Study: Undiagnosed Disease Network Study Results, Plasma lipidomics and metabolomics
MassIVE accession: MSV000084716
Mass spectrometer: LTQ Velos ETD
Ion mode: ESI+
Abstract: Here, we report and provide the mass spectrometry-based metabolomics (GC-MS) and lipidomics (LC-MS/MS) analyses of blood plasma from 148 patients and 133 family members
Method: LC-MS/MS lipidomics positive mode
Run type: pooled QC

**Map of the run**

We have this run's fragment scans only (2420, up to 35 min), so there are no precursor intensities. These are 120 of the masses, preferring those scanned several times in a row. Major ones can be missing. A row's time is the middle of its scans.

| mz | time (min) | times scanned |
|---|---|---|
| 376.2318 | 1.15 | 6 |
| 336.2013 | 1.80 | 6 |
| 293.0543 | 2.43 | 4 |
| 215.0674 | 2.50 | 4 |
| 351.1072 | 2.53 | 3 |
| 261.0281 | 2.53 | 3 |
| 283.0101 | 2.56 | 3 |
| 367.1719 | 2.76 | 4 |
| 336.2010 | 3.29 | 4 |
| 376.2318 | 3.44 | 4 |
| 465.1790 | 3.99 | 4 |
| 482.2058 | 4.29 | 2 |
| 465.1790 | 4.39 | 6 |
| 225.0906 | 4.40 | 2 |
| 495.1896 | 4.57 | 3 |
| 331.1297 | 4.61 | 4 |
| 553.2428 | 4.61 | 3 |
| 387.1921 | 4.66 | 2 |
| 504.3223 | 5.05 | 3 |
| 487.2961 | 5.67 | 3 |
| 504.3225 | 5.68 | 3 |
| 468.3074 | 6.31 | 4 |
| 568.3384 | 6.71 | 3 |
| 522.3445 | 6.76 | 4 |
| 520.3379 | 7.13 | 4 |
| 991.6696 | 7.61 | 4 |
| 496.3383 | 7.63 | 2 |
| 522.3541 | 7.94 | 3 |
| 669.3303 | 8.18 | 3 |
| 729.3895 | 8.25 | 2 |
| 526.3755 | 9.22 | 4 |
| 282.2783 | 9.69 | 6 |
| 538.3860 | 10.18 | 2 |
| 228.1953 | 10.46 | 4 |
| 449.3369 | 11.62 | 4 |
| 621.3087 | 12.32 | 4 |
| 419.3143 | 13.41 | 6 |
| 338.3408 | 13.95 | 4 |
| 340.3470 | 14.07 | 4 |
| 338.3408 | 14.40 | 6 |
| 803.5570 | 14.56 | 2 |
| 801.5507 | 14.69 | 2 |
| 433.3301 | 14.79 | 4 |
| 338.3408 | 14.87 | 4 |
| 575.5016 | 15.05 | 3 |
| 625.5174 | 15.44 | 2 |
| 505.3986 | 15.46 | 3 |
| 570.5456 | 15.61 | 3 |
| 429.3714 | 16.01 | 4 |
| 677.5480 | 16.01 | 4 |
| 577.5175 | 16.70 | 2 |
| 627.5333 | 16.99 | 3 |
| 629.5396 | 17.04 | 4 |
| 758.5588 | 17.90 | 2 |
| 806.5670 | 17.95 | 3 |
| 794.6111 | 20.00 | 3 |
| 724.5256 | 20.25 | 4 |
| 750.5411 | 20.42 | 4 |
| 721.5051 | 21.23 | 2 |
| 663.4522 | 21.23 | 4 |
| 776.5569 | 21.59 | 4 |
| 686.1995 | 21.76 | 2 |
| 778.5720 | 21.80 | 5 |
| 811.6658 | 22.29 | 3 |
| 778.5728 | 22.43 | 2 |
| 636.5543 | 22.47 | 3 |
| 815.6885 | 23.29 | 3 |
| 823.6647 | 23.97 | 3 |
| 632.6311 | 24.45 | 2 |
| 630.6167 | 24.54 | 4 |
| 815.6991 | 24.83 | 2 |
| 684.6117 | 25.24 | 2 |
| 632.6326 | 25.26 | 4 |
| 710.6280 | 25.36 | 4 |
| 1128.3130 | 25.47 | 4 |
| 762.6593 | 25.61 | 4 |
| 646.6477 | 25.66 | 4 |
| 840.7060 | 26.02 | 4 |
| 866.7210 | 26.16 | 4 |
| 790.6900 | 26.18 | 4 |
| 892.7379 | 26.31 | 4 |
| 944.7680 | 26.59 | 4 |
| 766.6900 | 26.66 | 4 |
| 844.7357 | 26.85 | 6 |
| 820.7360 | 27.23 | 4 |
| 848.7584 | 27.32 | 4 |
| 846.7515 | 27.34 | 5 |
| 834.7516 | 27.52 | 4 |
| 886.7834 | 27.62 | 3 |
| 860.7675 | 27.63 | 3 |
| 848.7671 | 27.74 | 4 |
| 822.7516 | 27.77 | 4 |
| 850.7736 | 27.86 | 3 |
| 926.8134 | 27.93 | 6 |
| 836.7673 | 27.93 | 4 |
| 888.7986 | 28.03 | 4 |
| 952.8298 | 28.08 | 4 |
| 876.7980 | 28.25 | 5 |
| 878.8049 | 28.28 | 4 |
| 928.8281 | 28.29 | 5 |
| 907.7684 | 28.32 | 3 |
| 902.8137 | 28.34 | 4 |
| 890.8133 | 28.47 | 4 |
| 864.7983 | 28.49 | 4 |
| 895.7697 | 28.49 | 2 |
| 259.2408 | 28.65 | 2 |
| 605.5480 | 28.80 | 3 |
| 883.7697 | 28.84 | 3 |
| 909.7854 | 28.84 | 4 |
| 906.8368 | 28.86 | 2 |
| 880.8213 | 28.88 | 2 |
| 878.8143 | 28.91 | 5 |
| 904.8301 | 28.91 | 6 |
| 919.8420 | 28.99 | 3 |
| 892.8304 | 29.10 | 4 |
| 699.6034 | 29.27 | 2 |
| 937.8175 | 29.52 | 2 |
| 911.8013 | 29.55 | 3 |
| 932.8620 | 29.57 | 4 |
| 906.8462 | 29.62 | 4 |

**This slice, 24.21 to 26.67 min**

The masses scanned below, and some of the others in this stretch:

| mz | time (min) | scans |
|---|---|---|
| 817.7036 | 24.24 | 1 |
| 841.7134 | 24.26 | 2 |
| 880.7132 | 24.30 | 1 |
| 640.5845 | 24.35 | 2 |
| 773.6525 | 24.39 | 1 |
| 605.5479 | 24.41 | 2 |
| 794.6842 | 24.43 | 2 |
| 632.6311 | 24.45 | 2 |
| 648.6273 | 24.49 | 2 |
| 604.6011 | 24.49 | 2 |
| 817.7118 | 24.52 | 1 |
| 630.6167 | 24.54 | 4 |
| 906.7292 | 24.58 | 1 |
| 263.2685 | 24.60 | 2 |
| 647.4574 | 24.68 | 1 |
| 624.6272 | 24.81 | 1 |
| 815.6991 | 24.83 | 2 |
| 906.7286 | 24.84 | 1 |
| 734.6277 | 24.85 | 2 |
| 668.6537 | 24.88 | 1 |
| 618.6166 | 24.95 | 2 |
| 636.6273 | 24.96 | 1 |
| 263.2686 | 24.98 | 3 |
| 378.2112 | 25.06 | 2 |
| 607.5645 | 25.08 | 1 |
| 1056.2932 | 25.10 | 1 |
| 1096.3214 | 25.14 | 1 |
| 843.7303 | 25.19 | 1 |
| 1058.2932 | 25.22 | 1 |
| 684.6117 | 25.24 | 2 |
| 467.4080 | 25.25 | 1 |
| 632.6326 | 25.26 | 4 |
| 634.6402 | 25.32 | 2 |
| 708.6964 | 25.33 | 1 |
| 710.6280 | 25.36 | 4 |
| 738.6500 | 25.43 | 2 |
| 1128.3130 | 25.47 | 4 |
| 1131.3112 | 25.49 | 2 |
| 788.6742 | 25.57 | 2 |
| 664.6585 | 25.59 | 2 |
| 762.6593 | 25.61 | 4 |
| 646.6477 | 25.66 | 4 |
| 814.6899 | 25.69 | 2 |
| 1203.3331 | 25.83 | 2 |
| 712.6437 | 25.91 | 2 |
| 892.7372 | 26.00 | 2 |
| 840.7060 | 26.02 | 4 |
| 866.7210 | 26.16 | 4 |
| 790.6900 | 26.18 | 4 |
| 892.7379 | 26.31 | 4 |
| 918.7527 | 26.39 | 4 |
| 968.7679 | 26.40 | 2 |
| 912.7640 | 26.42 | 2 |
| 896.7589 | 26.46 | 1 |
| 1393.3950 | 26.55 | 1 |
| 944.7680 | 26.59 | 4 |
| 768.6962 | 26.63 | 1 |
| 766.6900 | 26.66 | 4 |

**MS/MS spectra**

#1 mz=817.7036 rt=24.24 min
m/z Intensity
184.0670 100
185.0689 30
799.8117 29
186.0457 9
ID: Tentative composition C47H96N2O6P+. The selected precursor is its M+2 isotope peak.

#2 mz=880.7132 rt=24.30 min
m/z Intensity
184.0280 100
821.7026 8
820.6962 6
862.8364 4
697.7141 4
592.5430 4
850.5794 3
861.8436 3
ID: Tentative composition C52H99NO7P+. Confidence 0.61.
Fragment ions: 820.6962 C50H95NO5P+ loss of C2H4O2; 184.0280 C8H9O3P+•

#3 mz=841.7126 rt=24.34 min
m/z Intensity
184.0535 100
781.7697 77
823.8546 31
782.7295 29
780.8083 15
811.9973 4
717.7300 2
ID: Tentative composition C49H98N2O6P+. This scan alone may not settle the call.

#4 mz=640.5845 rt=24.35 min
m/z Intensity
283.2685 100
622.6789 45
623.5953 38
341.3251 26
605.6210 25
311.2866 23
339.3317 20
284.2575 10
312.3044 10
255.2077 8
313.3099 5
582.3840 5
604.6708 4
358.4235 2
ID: Tentative composition C39H78NO5+. Much of the strong signal is not assigned to this ion.

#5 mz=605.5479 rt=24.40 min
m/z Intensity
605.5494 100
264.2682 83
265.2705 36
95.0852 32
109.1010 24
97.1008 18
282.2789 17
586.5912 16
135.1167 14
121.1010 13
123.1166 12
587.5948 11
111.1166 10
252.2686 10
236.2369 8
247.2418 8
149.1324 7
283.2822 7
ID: Tentative composition C39H73O4+. This scan alone may not settle the call.

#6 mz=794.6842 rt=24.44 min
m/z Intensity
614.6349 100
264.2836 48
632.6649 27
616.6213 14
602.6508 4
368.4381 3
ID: Ion C48H92NO7+, likely [M+H-H2O]+ of C48H93NO8; structure open. Confidence 0.92. Class: Sphingolipids. This scan alone may not settle the call.

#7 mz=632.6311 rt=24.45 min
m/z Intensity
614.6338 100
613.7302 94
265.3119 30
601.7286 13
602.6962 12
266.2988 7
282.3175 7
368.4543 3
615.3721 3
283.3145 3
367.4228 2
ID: Ion formula C42H82NO2+; adduct and structure open. This scan alone may not settle the call. Much of the strong signal is not assigned to this ion.

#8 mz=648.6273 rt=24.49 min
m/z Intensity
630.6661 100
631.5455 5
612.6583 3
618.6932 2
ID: Ion formula C42H82NO3+; adduct and structure open. This scan alone may not settle the call. Much of the strong signal is not assigned to this ion.

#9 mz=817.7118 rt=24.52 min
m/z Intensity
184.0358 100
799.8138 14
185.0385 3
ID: Ion C47H98N2O6P+, likely [M+H]+ of C47H97N2O6P; structure open. Confidence 0.86. Class: Sphingolipids. This scan alone may not settle the call.
Fragment ions: 184.0358 C4H11NO5P+

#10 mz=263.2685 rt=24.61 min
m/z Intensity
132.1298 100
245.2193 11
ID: Tentative composition C14H35N2O2+. This scan alone may not settle the call.

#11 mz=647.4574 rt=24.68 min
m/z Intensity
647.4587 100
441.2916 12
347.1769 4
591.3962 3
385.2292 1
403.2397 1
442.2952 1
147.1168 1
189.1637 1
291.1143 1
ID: Tentatively Irgafos 168, CC(C)(C)c1ccc(OP(Oc2ccc(C(C)(C)C)cc2C(C)(C)C)Oc2ccc(C(C)(C)C)cc2C(C)(C)C)c(C(C)(C)C)c1 (C42H63O3P, [M+H]+). Confidence 0.61. Class: Benzene and substituted derivatives.
Chance of each structure for C42H63O3P [M+H]+: Irgafos 168, CC(C)(C)c1ccc(OP(Oc2ccc(C(C)(C)C)cc2C(C)(C)C)Oc2ccc(C(C)(C)C)cc2C(C)(C)C)c(C(C)(C)C)c1: 0.61; tris(3,5-ditert-butylphenyl) phosphite, CC(C)(C)c1cc(OP(Oc2cc(C(C)(C)C)cc(C(C)(C)C)c2)Oc2cc(C(C)(C)C)cc(C(C)(C)C)c2)cc(C(C)(C)C)c1: 0.07; not listed: 0.32
Fragment ions: 647.4587 C42H64O3P+ precursor; 591.3962 C38H56O3P+ loss of C4H8; 403.2397 C24H36O3P+; 347.1769 C20H28O3P+; 291.1143 C16H20O3P+; 189.1637 C14H21+; 147.1168 C11H15+

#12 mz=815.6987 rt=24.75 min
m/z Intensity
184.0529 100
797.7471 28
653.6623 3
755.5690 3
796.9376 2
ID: Tentative composition C47H96N2O6P+.

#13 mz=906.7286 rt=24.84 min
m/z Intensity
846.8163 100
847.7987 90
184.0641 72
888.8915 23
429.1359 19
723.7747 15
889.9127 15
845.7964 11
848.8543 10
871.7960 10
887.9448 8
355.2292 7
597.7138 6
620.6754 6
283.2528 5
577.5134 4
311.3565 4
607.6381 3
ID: Tentative composition C54H101NO7P+. This scan alone may not settle the call.

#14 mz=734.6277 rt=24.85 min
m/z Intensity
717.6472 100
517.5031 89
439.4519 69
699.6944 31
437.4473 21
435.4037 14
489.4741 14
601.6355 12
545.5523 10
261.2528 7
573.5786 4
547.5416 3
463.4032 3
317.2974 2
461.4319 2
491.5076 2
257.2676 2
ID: Ion formula C45H84NO6+; adduct and structure open. This scan alone may not settle the call.

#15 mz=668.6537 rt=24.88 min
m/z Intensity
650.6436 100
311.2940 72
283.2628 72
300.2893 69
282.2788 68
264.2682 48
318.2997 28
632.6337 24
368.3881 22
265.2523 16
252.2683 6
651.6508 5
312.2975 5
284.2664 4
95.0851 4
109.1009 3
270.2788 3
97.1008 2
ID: Likely the lipid Cer 42:0;O3 (C42H85NO4, [M+H]+). Confidence 0.75.
Fragment ions: 650.6436 C42H84NO3+ loss of H2O; 632.6337 C42H82NO2+ loss of 2 H2O; 368.3881 C24H50NO+; 318.2997 C18H40NO3+; 311.2940 C20H39O2+; 300.2893 C18H38NO2+; 283.2628 C18H35O2+; 282.2788 C18H36NO+; 265.2523 C18H33O+; 264.2682 C18H34N+; 252.2683 C17H34N+; 95.0851 C7H11+

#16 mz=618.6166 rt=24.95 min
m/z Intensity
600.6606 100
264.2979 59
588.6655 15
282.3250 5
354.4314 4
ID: Tentative composition C41H80NO2+. This scan alone may not settle the call. Much of the strong signal is not assigned to this ion.

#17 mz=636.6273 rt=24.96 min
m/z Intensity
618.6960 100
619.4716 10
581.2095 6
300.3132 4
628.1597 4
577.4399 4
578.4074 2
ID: Tentative composition C41H82NO3+. This scan alone may not settle the call. Much of the strong signal is not assigned to this ion.

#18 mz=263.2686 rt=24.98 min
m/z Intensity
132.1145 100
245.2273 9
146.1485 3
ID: Tentative composition C14H35N2O2+. This scan alone may not settle the call. Confidence 0.73.

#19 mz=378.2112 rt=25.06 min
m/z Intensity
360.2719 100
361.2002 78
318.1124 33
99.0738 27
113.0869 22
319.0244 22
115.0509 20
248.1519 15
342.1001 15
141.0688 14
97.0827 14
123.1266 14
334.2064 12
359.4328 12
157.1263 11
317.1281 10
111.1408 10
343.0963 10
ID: Tentative composition C17H32NO8+. This scan alone may not settle the call.

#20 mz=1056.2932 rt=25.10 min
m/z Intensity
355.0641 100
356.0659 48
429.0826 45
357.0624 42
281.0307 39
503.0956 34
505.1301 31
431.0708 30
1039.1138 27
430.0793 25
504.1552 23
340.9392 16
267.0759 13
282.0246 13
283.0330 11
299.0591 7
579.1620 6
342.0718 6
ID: Reads as siloxane background ion. This scan alone may not settle the call. Confidence 0.93.

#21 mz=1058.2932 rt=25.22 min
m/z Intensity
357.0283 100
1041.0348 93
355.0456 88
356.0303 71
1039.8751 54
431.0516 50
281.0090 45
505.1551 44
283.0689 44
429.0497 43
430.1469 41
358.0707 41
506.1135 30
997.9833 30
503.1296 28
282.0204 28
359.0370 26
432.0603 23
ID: Reads as siloxane background ion. This scan alone may not settle the call. Confidence 0.93.

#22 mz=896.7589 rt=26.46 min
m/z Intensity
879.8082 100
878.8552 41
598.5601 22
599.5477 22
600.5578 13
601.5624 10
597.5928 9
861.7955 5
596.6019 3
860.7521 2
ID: Tentative composition C57H100NO6+. The selected precursor is its M+2 isotope peak.

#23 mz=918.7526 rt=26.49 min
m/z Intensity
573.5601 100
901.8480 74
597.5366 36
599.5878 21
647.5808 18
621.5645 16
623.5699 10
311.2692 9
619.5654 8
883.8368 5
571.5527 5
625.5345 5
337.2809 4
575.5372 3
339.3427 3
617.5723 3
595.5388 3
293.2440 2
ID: Ion C59H100NO6+, likely [M+NH4]+ of C59H96O6; structure open.

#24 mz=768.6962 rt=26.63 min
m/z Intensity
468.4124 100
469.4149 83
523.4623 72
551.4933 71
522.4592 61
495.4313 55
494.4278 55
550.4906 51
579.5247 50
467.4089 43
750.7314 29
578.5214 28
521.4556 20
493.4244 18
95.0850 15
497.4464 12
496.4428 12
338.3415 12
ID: Tentative composition C47H92NO6+. The selected precursor is its M+2 isotope peak.

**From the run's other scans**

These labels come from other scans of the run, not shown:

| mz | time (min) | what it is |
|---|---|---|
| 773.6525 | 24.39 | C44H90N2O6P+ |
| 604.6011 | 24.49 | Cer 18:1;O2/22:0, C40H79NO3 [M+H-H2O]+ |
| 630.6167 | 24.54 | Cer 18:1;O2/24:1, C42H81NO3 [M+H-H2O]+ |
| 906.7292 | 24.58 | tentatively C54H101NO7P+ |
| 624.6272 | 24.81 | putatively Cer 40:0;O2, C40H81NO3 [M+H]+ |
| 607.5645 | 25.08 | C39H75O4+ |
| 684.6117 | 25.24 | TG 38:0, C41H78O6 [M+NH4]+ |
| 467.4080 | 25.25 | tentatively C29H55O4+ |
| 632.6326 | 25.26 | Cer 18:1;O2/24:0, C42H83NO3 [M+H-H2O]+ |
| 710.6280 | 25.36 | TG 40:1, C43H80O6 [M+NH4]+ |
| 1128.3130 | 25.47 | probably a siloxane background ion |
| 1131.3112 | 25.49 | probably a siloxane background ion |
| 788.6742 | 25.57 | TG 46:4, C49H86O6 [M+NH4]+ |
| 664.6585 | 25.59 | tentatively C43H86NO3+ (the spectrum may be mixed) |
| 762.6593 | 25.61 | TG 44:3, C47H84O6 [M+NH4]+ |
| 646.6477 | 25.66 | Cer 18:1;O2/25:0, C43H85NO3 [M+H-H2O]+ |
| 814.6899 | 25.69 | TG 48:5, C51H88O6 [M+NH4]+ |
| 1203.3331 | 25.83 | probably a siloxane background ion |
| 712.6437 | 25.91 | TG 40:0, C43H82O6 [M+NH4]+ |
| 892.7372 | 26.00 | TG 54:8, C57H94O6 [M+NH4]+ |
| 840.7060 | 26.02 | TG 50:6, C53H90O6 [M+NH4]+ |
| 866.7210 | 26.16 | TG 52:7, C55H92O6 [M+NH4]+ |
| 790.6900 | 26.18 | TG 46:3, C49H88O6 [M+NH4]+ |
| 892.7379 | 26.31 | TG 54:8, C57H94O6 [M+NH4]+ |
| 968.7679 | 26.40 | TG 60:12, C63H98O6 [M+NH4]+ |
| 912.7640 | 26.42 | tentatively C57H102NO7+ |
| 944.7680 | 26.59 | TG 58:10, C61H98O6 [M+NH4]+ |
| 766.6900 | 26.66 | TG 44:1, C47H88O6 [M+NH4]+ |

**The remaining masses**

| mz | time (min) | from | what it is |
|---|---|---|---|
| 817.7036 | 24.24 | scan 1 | perhaps an isotope peak of C47H96N2O6P+ |
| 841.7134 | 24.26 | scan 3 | tentatively C49H98N2O6P+ |
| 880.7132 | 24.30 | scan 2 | tentatively C52H99NO7P+ |
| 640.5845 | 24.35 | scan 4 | tentatively C39H78NO5+ (the spectrum may be mixed) |
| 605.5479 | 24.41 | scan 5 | tentatively C39H73O4+ |
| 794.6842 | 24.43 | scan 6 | probably C48H93NO8 [M+H-H2O]+ |
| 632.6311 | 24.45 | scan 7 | probably C42H82NO2+ (the spectrum may be mixed) |
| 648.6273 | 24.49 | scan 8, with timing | probably [M+H]+ of the molecule that gives 630.6167 (Cer 18:1;O2/24:1) |
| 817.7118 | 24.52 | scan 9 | probably C47H97N2O6P [M+H]+ |
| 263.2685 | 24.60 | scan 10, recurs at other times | tentatively C14H35N2O2+ (perhaps background, or a peak's tail) |
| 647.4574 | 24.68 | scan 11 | tentatively Irgafos 168, C42H63O3P [M+H]+, usually a lab contaminant |
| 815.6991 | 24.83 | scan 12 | tentatively C47H96N2O6P+ |
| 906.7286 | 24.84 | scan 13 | tentatively C54H101NO7P+ |
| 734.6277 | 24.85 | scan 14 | probably C45H84NO6+ |
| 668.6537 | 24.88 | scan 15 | likely Cer 42:0;O3, C42H85NO4 [M+H]+ |
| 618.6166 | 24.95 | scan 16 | tentatively C41H80NO2+ (the spectrum may be mixed) |
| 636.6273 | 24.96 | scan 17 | tentatively C41H82NO3+ (the spectrum may be mixed) |
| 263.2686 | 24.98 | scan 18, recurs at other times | tentatively C14H35N2O2+ (perhaps background, or a peak's tail) |
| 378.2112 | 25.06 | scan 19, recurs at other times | tentatively C17H32NO8+ (perhaps background, or a peak's tail) |
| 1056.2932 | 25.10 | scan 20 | probably a siloxane background ion |
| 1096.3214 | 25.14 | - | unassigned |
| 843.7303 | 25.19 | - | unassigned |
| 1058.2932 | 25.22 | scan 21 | probably a siloxane background ion |
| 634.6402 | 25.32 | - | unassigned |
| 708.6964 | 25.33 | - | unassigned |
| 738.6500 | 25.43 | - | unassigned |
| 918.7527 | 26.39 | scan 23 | probably C59H96O6 [M+NH4]+ |
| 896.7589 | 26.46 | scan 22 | perhaps an isotope peak of C57H100NO6+ |
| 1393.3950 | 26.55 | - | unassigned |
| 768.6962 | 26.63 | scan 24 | perhaps an isotope peak of C47H92NO6+ |

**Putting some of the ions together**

- At 24.54 min, 2 masses probably come from one molecule, Cer 18:1;O2/24:1 (C42H81NO3): 630.6167 [M+H-H2O]+ and 648.6273 [M+H]+.